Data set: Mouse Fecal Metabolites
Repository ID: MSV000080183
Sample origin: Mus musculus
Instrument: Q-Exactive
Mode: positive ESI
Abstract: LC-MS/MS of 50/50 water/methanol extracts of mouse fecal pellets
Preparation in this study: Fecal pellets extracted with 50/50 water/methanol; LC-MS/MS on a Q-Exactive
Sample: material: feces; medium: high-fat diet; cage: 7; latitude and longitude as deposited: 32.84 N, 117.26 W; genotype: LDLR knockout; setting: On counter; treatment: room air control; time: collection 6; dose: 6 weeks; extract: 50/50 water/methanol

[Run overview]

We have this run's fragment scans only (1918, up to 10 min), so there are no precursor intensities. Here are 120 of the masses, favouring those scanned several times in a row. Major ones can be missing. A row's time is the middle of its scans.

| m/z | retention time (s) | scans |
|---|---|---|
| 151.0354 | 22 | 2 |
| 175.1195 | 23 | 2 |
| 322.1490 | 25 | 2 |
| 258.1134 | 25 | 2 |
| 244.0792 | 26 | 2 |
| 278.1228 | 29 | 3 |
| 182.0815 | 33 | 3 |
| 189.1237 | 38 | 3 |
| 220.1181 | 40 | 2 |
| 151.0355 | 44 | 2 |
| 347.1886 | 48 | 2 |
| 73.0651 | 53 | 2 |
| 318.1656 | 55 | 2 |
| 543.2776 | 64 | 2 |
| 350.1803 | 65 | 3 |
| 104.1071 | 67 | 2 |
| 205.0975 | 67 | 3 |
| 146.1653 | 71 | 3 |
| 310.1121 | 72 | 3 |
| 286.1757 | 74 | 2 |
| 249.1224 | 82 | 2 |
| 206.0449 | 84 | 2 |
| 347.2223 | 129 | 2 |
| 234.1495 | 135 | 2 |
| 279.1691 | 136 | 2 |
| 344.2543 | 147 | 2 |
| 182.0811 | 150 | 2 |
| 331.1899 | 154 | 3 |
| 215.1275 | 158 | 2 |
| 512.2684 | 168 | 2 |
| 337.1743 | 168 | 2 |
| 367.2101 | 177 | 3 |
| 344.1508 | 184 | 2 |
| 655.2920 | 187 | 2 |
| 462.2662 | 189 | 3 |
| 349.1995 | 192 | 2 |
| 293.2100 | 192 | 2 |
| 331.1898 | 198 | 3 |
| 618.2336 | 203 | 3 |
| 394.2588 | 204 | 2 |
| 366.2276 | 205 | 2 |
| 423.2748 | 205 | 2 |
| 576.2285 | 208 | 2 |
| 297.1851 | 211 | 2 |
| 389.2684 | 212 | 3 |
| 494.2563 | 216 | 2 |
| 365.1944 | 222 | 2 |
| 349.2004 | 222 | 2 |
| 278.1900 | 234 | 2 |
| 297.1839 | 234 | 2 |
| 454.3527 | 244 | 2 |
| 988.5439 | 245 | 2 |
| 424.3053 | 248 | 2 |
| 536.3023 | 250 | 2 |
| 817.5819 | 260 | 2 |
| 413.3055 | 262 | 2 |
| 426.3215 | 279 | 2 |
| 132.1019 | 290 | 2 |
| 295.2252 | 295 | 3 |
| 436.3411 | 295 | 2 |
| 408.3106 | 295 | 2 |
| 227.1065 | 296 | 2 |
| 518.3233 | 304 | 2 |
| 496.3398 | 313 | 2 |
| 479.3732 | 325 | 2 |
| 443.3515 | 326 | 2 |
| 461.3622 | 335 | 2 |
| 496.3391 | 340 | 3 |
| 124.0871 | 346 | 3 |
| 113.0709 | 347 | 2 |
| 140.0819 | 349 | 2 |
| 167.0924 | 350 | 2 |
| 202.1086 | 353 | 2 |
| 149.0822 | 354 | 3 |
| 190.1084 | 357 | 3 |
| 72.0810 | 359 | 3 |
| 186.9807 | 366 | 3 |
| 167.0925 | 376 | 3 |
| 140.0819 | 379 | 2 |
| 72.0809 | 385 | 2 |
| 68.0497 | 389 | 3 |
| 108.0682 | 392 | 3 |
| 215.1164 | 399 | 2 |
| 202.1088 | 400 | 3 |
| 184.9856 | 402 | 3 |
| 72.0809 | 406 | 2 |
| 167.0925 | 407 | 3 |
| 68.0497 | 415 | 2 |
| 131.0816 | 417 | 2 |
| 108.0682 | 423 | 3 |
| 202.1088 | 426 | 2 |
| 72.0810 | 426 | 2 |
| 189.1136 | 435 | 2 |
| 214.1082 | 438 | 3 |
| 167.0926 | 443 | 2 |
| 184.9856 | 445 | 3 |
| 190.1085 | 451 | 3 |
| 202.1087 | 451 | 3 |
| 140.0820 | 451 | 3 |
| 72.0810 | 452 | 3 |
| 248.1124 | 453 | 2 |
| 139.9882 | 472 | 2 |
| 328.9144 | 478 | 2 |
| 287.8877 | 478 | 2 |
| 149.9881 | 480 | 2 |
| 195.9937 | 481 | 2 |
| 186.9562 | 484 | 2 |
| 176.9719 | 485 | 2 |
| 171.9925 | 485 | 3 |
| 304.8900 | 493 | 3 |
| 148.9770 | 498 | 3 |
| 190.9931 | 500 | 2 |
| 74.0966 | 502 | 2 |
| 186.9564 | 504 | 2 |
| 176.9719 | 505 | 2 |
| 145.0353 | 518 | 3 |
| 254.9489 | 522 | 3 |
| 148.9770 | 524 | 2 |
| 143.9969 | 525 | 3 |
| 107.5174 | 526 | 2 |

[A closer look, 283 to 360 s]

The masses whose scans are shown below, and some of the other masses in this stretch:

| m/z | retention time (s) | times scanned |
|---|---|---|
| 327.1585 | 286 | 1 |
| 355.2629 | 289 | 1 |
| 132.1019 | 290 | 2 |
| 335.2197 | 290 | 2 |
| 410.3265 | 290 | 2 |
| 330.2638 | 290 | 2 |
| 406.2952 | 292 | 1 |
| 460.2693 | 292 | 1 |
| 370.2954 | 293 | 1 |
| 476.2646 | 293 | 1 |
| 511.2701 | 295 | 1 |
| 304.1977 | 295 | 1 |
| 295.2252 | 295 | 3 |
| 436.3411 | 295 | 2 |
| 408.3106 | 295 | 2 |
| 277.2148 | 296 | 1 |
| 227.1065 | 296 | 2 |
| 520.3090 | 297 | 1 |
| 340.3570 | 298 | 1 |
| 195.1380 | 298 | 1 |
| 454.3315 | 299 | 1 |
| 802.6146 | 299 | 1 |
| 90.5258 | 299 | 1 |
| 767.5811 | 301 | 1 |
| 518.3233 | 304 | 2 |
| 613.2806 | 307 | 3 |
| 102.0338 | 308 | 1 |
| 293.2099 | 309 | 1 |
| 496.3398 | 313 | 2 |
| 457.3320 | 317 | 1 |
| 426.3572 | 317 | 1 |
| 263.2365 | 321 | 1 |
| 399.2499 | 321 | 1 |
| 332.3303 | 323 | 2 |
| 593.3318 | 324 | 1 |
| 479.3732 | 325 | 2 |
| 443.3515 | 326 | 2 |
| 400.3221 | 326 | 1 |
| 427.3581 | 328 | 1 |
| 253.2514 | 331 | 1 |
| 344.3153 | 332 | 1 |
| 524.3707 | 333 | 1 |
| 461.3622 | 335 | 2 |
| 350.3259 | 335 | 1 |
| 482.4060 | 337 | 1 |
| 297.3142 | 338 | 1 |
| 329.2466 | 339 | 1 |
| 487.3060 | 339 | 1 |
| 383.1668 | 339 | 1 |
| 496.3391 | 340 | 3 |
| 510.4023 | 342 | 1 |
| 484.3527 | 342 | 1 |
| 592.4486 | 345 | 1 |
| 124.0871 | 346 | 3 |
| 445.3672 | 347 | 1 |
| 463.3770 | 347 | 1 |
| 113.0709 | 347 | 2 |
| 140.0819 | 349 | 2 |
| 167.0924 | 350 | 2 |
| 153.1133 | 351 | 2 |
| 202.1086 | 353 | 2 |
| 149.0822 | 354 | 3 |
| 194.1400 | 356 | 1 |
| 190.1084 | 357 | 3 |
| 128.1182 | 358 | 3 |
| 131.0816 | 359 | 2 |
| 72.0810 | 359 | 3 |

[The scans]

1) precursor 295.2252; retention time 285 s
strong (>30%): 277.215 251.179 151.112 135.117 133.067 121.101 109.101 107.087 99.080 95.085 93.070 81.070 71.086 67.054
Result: Ion formula C18H31O3+; adduct and structure open.
Fragment ions: 67.054 C5H7+; 71.086 C5H11+; 81.070 C6H9+; 93.070 C7H9+; 95.085 C7H11+; 99.080 C6H11O+; 109.101 C8H13+; 121.101 C9H13+; 135.117 C10H15+; 151.112 C10H15O+; 277.215 C18H29O2+ (loss of H2O)

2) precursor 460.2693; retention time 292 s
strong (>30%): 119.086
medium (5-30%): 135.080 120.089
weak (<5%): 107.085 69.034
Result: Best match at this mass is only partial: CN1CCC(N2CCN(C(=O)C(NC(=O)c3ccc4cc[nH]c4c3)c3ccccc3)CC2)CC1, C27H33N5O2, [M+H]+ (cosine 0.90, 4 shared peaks). Fragments with one fitting formula: 119.086 C9H11+.

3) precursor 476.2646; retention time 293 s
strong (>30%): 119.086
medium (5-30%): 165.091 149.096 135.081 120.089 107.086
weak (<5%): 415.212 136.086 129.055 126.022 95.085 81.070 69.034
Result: Fragments with one fitting formula: 119.086 C9H11+, 107.086 C8H11+.

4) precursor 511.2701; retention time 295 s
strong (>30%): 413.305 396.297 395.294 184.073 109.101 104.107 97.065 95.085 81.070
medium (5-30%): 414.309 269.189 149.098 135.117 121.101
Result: Fragments with one fitting formula: 135.117 C10H15+, 121.101 C9H13+, 109.101 C8H13+, 104.107 C5H14NO+, 95.085 C7H11+, 81.070 C6H9+.

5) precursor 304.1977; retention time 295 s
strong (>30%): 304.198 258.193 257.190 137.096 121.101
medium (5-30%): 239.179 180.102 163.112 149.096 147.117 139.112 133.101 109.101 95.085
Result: Ion formula probably C19H27O3+. What was isolated is the M+1 isotope of that ion.

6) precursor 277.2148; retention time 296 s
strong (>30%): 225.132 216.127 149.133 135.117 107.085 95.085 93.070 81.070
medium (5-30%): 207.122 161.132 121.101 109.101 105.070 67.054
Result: Fragments with one fitting formula: 161.132 C12H17+, 149.133 C11H17+, 135.117 C10H15+, 121.101 C9H13+, 109.101 C8H13+, 107.085 C8H11+, 105.070 C8H9+, 95.085 C7H11+, 93.070 C7H9+, 81.070 C6H9+, 67.054 C5H7+.

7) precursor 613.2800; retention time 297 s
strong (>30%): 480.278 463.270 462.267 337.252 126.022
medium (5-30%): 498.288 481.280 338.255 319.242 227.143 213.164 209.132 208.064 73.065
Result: [M+NH4]+ of C26H45NO10S2; a weak lead is 3-Sulfocholyltaurine, CC(CCC(=O)NCCS(=O)(=O)O)C1CCC2C3C(O)CC4CC(OS(=O)(=O)O)CCC4(C)C3CC(O)C12C or something close to it.
Fragment ions: 73.065 C4H9O+; 126.022 C2H8NO3S+; 208.064 C7H14NO4S+; 213.164 C16H21+; 227.143 C16H19O+; 462.267 C22H40NO9+; 498.288 C23H48NO6S2+
Ranked candidates for C26H45NO10S2 [M+NH4]+: 0.28 3-Sulfocholyltaurine, CC(CCC(=O)NCCS(=O)(=O)O)C1CCC2C3C(O)CC4CC(OS(=O)(=O)O)CCC4(C)C3CC(O)C12C; 0.14 CC(CCC(=O)NCCS(=O)(=O)O)C1CCC2C3C(OS(=O)(=O)O)CC4CC(O)CCC4(C)C3CC(O)C12C; 0.03 CC(CCC(=O)NCCS(=O)(=O)O)C1CCC2C3C(O)CC4CC(O)CCC4(C)C3CC(OS(=O)(=O)O)C12C (in silico); 0.55 other

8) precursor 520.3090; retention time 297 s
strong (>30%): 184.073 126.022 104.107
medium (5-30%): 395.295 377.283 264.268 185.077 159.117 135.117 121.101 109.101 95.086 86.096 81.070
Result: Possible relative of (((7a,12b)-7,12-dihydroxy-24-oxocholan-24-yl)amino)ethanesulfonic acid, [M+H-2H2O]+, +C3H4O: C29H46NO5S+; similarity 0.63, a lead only. Candidate ion formulas, none certain: C29H46NO5S+, score 0.76. Under C29H46NO5S+: peaks explained: 377.283 C27H37O+, 264.268 C18H34N+, 159.117 C12H15+, 135.117 C10H15+, 126.022 C2H8NO3S+, 121.101 C9H13+, 109.101 C8H13+, 104.107 C5H14NO+, 95.086 C7H11+, 86.096 C5H12N+, 81.070 C6H9+.

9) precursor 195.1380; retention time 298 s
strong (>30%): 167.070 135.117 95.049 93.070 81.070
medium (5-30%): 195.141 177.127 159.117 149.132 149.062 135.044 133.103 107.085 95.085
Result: Ion formula C12H19O2+; adduct and structure open.
Fragment ions: 81.070 C6H9+; 93.070 C7H9+; 95.049 C6H7O+; 95.085 C7H11+; 107.085 C8H11+ (loss of C4H8O2); 135.117 C10H15+ (loss of C2H4O2); 149.132 C11H17+ (loss of CH2O2); 159.117 C12H15+ (loss of 2 H2O); 177.127 C12H17O+ (loss of H2O)

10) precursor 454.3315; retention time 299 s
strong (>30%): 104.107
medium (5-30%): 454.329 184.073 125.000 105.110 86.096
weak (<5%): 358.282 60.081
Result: Probably LPC O-14:0, C22H48NO6P, as [M+H]+.
Fragment ions: 86.096 C5H12N+; 104.107 C5H14NO+; 125.000 C2H6O4P+; 184.073 C5H15NO4P+; 454.329 C22H49NO6P+ precursor

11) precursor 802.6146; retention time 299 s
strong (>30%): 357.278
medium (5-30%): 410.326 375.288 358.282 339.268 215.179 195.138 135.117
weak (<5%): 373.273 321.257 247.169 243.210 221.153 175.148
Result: Ion formula probably C48H84NO8+. This ion alone may not settle the call.
Fragment ions: 135.117 C10H15+; 175.148 C13H19+; 195.138 C12H19O2+; 215.179 C16H23+; 221.153 C14H21O2+; 243.210 C18H27+; 321.257 C24H33+; 339.268 C24H35O+; 357.278 C24H37O2+; 375.288 C24H39O3+; 410.326 C24H44NO4+

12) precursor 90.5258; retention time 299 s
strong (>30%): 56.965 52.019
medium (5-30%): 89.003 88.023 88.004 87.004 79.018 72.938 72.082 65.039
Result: No confident match or formula.

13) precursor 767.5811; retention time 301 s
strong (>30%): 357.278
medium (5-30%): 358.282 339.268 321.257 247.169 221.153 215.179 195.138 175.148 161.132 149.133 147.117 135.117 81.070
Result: [M+H]+ of C48H78O7; a weak lead is CC(CCC(=O)OC1CCC2(C)C(CCC3C2CC(O)C2(C)C(C(C)CCC(=O)O)CCC32)C1)C1CCC2C3CCC4CC(O)CCC4(C)C3CC(O)C12C or something close to it.
Fragment ions: 81.070 C6H9+; 135.117 C10H15+; 147.117 C11H15+; 149.133 C11H17+; 161.132 C12H17+; 175.148 C13H19+; 195.138 C12H19O2+; 215.179 C16H23+; 221.153 C14H21O2+; 247.169 C16H23O2+; 321.257 C24H33+; 339.268 C24H35O+; 357.278 C24H37O2+

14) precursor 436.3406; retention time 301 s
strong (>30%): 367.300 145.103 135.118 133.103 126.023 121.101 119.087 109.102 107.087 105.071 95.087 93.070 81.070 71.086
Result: Ion formula C26H46NO4+; adduct and structure open. This scan alone may not settle the call.

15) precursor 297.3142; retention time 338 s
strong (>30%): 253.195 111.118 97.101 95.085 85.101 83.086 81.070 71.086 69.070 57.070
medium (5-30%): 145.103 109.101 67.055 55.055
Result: Ion formula C20H41O+; adduct and structure open.
Fragment ions: 55.055 C4H7+; 57.070 C4H9+; 67.055 C5H7+; 69.070 C5H9+; 71.086 C5H11+; 81.070 C6H9+; 83.086 C6H11+; 85.101 C6H13+; 95.085 C7H11+; 97.101 C7H13+; 109.101 C8H13+

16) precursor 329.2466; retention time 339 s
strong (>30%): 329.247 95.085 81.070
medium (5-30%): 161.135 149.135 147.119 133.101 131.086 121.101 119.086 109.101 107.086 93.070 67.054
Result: Ion formula C22H33O2+; adduct and structure open.
Fragment ions: 67.054 C5H7+; 81.070 C6H9+; 93.070 C7H9+; 95.085 C7H11+; 107.086 C8H11+; 109.101 C8H13+; 119.086 C9H11+; 121.101 C9H13+; 131.086 C10H11+; 133.101 C10H13+; 329.247 C22H33O2+ precursor

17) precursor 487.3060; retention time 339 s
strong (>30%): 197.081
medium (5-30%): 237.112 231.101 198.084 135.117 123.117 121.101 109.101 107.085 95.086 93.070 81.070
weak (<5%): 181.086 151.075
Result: Ion formula C29H43O6+; adduct and structure open.
Fragment ions: 81.070 C6H9+; 93.070 C7H9+; 95.086 C7H11+; 107.085 C8H11+; 109.101 C8H13+; 121.101 C9H13+; 123.117 C9H15+; 135.117 C10H15+; 151.075 C9H11O2+; 181.086 C10H13O3+; 197.081 C10H13O4+; 231.101 C14H15O3+; 237.112 C13H17O4+

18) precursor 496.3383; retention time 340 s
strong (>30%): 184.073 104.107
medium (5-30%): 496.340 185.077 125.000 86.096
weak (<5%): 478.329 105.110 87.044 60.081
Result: [M+H]+ of LPC 16:0, C24H50NO7P (rule-based lipid annotation).
Fragment ions: 60.081 C3H10N+; 86.096 C5H12N+; 87.044 C4H7O2+; 104.107 C5H14NO+; 125.000 C2H6O4P+; 184.073 C5H15NO4P+; 478.329 C24H49NO6P+ (loss of H2O); 496.340 C24H51NO7P+ precursor

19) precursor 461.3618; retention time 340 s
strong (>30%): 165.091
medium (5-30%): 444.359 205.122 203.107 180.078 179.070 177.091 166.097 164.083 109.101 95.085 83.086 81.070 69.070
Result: Ion formula C29H49O4+; adduct and structure open.
Fragment ions: 69.070 C5H9+; 81.070 C6H9+; 83.086 C6H11+; 95.085 C7H11+; 109.101 C8H13+; 164.083 C10H12O2+•; 165.091 C10H13O2+; 177.091 C11H13O2+; 179.070 C10H11O3+; 203.107 C13H15O2+; 205.122 C13H17O2+; 444.359 C29H48O3+•

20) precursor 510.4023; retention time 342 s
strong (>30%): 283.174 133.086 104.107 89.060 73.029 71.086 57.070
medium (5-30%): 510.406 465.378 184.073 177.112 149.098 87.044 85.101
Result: Ion formula C26H56NO8+; adduct and structure open.
Fragment ions: 57.070 C4H9+; 71.086 C5H11+; 73.029 C3H5O2+; 85.101 C6H13+; 87.044 C4H7O2+; 89.060 C4H9O2+; 133.086 C6H13O3+; 177.112 C8H17O4+; 283.174 C12H27O7+; 465.378 C25H53O7+ (loss of CH3NO); 510.406 C26H56NO8+ precursor

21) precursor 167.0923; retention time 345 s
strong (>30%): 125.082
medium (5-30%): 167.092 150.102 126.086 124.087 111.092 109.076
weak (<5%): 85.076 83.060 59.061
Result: Likely formula C7H10N4O ([M+H]+, ion C7H11N4O+).
Fragment ions: 59.061 C2H7N2+; 83.060 C4H7N2+ (loss of C3H4N2O); 109.076 C6H9N2+ (loss of CH2N2O); 111.092 C6H11N2+ (loss of CN2O); 124.087 C6H10N3+ (loss of HNCO); 125.082 C5H9N4+ (loss of C2H2O); 167.092 C7H11N4O+ precursor
Ranked candidates for C7H10N4O [M+H]+: 0.06 CC(=O)Nc1nc(C)nc(C)n1 (in silico); 0.05 CC(=O)Nc1nnc(C)c(C)n1 (in silico); 0.04 N-[6-(methylamino)pyrimidin-4-yl]acetamide, CNc1cc(NC(C)=O)ncn1; 0.85 other

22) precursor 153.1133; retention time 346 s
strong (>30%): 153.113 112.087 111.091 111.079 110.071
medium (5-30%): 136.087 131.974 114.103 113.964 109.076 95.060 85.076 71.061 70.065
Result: Ion formula C7H13N4+; adduct and structure open.
Fragment ions: 70.065 C4H8N+ (loss of C3H5N3); 71.061 C3H7N2+ (loss of C4H6N2); 85.076 C4H9N2+ (loss of C3H4N2); 95.060 C5H7N2+ (loss of C2H6N2); 109.076 C6H9N2+ (loss of CH4N2); 110.071 C5H8N3+ (loss of C2H5N); 111.091 C6H11N2+ (loss of CH2N2); 112.087 C5H10N3+ (loss of C2H3N); 114.103 C5H12N3+ (loss of C2HN); 136.087 C7H10N3+ (loss of NH3); 153.113 C7H13N4+ precursor

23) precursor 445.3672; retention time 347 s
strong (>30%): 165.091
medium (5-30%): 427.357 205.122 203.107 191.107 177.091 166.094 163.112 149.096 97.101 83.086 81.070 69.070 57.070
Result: Ion formula C29H49O3+; adduct and structure open.
Fragment ions: 57.070 C4H9+; 69.070 C5H9+; 81.070 C6H9+; 83.086 C6H11+; 97.101 C7H13+; 149.096 C10H13O+; 163.112 C11H15O+; 165.091 C10H13O2+; 177.091 C11H13O2+; 191.107 C12H15O2+; 203.107 C13H15O2+; 205.122 C13H17O2+; 427.357 C29H47O2+ (loss of H2O)

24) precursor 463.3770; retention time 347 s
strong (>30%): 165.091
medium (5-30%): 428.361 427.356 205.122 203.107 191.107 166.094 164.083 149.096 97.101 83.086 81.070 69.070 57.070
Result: [M+H]+ of C29H50O4; a weak lead is Cc1c(C)c2c(c(C)c1O)CCC(C)(CCCC(C)CCCC(C)(O)CCCC(C)(C)O)O2 or something close to it. Likely class: Prenol lipids.
Fragment ions: 57.070 C4H9+; 69.070 C5H9+; 81.070 C6H9+; 83.086 C6H11+; 97.101 C7H13+; 149.096 C10H13O+; 165.091 C10H13O2+; 191.107 C12H15O2+; 203.107 C13H15O2+; 205.122 C13H17O2+; 427.356 C29H47O2+ (loss of 2 H2O)
Ranked candidates for C29H50O4 [M+H]+: 0.15 Cc1c(C)c2c(c(C)c1O)CCC(C)(CCCC(C)CCCC(C)(O)CCCC(C)(C)O)O2; 0.05 Cc1c(C)c2c(c(C)c1O)CCC(C)(CCCC(C)CC(O)CC(C)CCCC(C)(C)O)O2; 0.80 other

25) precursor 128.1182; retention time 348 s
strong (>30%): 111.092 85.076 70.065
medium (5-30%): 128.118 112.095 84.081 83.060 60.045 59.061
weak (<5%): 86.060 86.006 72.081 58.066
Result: Ion formula C6H14N3+; adduct and structure open.
Fragment ions: 59.061 C2H7N2+ (loss of C4H7N); 70.065 C4H8N+ (loss of C2H6N2); 83.060 C4H7N2+ (loss of C2H7N); 84.081 C5H10N+ (loss of CH4N2); 85.076 C4H9N2+ (loss of C2H5N); 111.092 C6H11N2+ (loss of NH3); 128.118 C6H14N3+ precursor
Ranked candidates for C6H13N3 [M+H]+: 0.10 2-(2-methyl-4,5-dihydroimidazol-1-yl)ethanamine, CC1=NCCN1CCN; 0.90 other

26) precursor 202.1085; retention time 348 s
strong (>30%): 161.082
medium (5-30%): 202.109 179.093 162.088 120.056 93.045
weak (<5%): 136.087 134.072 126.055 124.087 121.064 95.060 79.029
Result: Ion formula C10H12N5+; adduct and structure open.
Fragment ions: 79.029 C4H3N2+; 93.045 C5H5N2+; 120.056 C6H6N3+ (loss of C4H6N2); 134.072 C7H8N3+ (loss of C3H4N2); 161.082 C8H9N4+ (loss of C2H3N); 202.109 C10H12N5+ precursor

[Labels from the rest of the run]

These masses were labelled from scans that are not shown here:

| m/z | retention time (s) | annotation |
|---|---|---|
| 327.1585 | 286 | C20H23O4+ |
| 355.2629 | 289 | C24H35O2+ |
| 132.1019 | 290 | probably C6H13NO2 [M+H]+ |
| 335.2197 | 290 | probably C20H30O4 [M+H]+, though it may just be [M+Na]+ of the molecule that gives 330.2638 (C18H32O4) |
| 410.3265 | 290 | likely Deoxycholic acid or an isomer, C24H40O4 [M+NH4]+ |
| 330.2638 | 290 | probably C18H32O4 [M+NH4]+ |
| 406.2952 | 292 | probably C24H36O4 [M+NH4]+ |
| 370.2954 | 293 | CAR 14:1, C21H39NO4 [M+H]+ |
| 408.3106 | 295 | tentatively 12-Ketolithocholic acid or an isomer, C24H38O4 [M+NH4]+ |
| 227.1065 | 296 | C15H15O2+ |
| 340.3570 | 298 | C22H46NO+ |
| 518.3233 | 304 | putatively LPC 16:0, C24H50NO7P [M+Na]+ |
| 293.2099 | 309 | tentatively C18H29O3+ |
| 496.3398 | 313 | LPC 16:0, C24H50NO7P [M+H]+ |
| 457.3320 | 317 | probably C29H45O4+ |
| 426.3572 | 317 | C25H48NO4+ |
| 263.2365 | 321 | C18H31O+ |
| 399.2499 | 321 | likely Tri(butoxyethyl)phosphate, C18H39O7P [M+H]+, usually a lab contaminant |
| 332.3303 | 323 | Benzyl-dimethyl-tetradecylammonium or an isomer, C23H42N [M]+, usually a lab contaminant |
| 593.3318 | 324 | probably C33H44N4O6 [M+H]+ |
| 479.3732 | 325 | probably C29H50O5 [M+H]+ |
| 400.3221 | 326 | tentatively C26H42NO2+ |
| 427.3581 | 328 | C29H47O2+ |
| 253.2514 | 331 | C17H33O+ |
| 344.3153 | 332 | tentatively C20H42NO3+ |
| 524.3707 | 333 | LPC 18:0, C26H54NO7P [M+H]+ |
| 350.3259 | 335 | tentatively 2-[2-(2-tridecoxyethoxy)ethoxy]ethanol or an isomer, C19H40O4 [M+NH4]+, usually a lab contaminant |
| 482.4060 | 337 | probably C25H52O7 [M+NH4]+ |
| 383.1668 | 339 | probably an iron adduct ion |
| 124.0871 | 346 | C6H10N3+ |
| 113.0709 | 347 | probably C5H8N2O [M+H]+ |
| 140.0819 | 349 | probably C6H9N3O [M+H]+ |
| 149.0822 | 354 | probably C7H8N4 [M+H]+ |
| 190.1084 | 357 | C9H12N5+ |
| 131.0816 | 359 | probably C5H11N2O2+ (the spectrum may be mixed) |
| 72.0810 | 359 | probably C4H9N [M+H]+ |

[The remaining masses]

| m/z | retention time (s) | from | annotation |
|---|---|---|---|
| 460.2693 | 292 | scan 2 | unassigned |
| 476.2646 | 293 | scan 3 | unassigned |
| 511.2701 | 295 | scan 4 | unassigned |
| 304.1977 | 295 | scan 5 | perhaps an isotope peak of C19H27O3+ |
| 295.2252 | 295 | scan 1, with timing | probably [M+H-H2O]+ of the molecule that gives 330.2638 (C18H32O4) |
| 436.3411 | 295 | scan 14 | probably C26H46NO4+ |
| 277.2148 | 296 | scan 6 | unassigned |
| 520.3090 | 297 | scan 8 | unassigned |
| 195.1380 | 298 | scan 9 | C12H19O2+ |
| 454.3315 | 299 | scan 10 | likely LPC O-14:0, C22H48NO6P [M+H]+ |
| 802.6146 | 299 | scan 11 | tentatively C48H84NO8+ |
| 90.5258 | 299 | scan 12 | unassigned |
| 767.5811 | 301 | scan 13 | tentatively CC(CCC(=O)OC1CCC2(C)C(CCC3C2CC(O)C2(C)C(C(C)CCC(=O)O)CCC32)C1)C1CCC2C3CCC4CC(O)CCC4(C)C3CC(O)C12C or an isomer, C48H78O7 [M+H]+ |
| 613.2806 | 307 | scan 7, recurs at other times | tentatively 3-Sulfocholyltaurine or an isomer, C26H45NO10S2 [M+NH4]+ (perhaps background, or a peak's tail) |
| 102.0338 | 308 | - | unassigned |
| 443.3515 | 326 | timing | probably [M+H-2H2O]+ of the molecule that gives 479.3732 (C29H50O5) |
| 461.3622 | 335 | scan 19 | C29H49O4+ |
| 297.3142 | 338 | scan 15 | C20H41O+ |
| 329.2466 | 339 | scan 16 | C22H33O2+ |
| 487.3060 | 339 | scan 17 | C29H43O6+ |
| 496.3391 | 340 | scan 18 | LPC 16:0, C24H50NO7P [M+H]+ |
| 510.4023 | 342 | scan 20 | C26H56NO8+ |
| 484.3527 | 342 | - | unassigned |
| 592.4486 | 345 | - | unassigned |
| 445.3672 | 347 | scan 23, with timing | probably [M+H-H2O]+ of the molecule that gives 463.3770 (C29H50O4) |
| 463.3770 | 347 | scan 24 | tentatively Cc1c(C)c2c(c(C)c1O)CCC(C)(CCCC(C)CCCC(C)(O)CCCC(C)(C)O)O2 or an isomer, C29H50O4 [M+H]+ |
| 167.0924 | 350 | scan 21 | probably C7H10N4O [M+H]+ |
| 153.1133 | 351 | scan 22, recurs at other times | C7H13N4+ (perhaps background, or a peak's tail) |
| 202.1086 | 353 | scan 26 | C10H12N5+ |
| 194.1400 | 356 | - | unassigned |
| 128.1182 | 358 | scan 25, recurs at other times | C6H14N3+ (perhaps background, or a peak's tail) |

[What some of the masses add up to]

- At 290 s, 2 masses probably come from one molecule, C18H32O4: 330.2638 [M+NH4]+ and 295.2252 [M+H-H2O]+.
- At 325 s, 2 masses probably come from one molecule, C29H50O5: 479.3732 [M+H]+ and 443.3515 [M+H-2H2O]+.
- At 347 s, 2 masses probably come from one molecule, tentatively Cc1c(C)c2c(c(C)c1O)CCC(C)(CCCC(C)CCCC(C)(O)CCCC(C)(C)O)O2 or an isomer (C29H50O4): 463.3770 [M+H]+ and 445.3672 [M+H-H2O]+.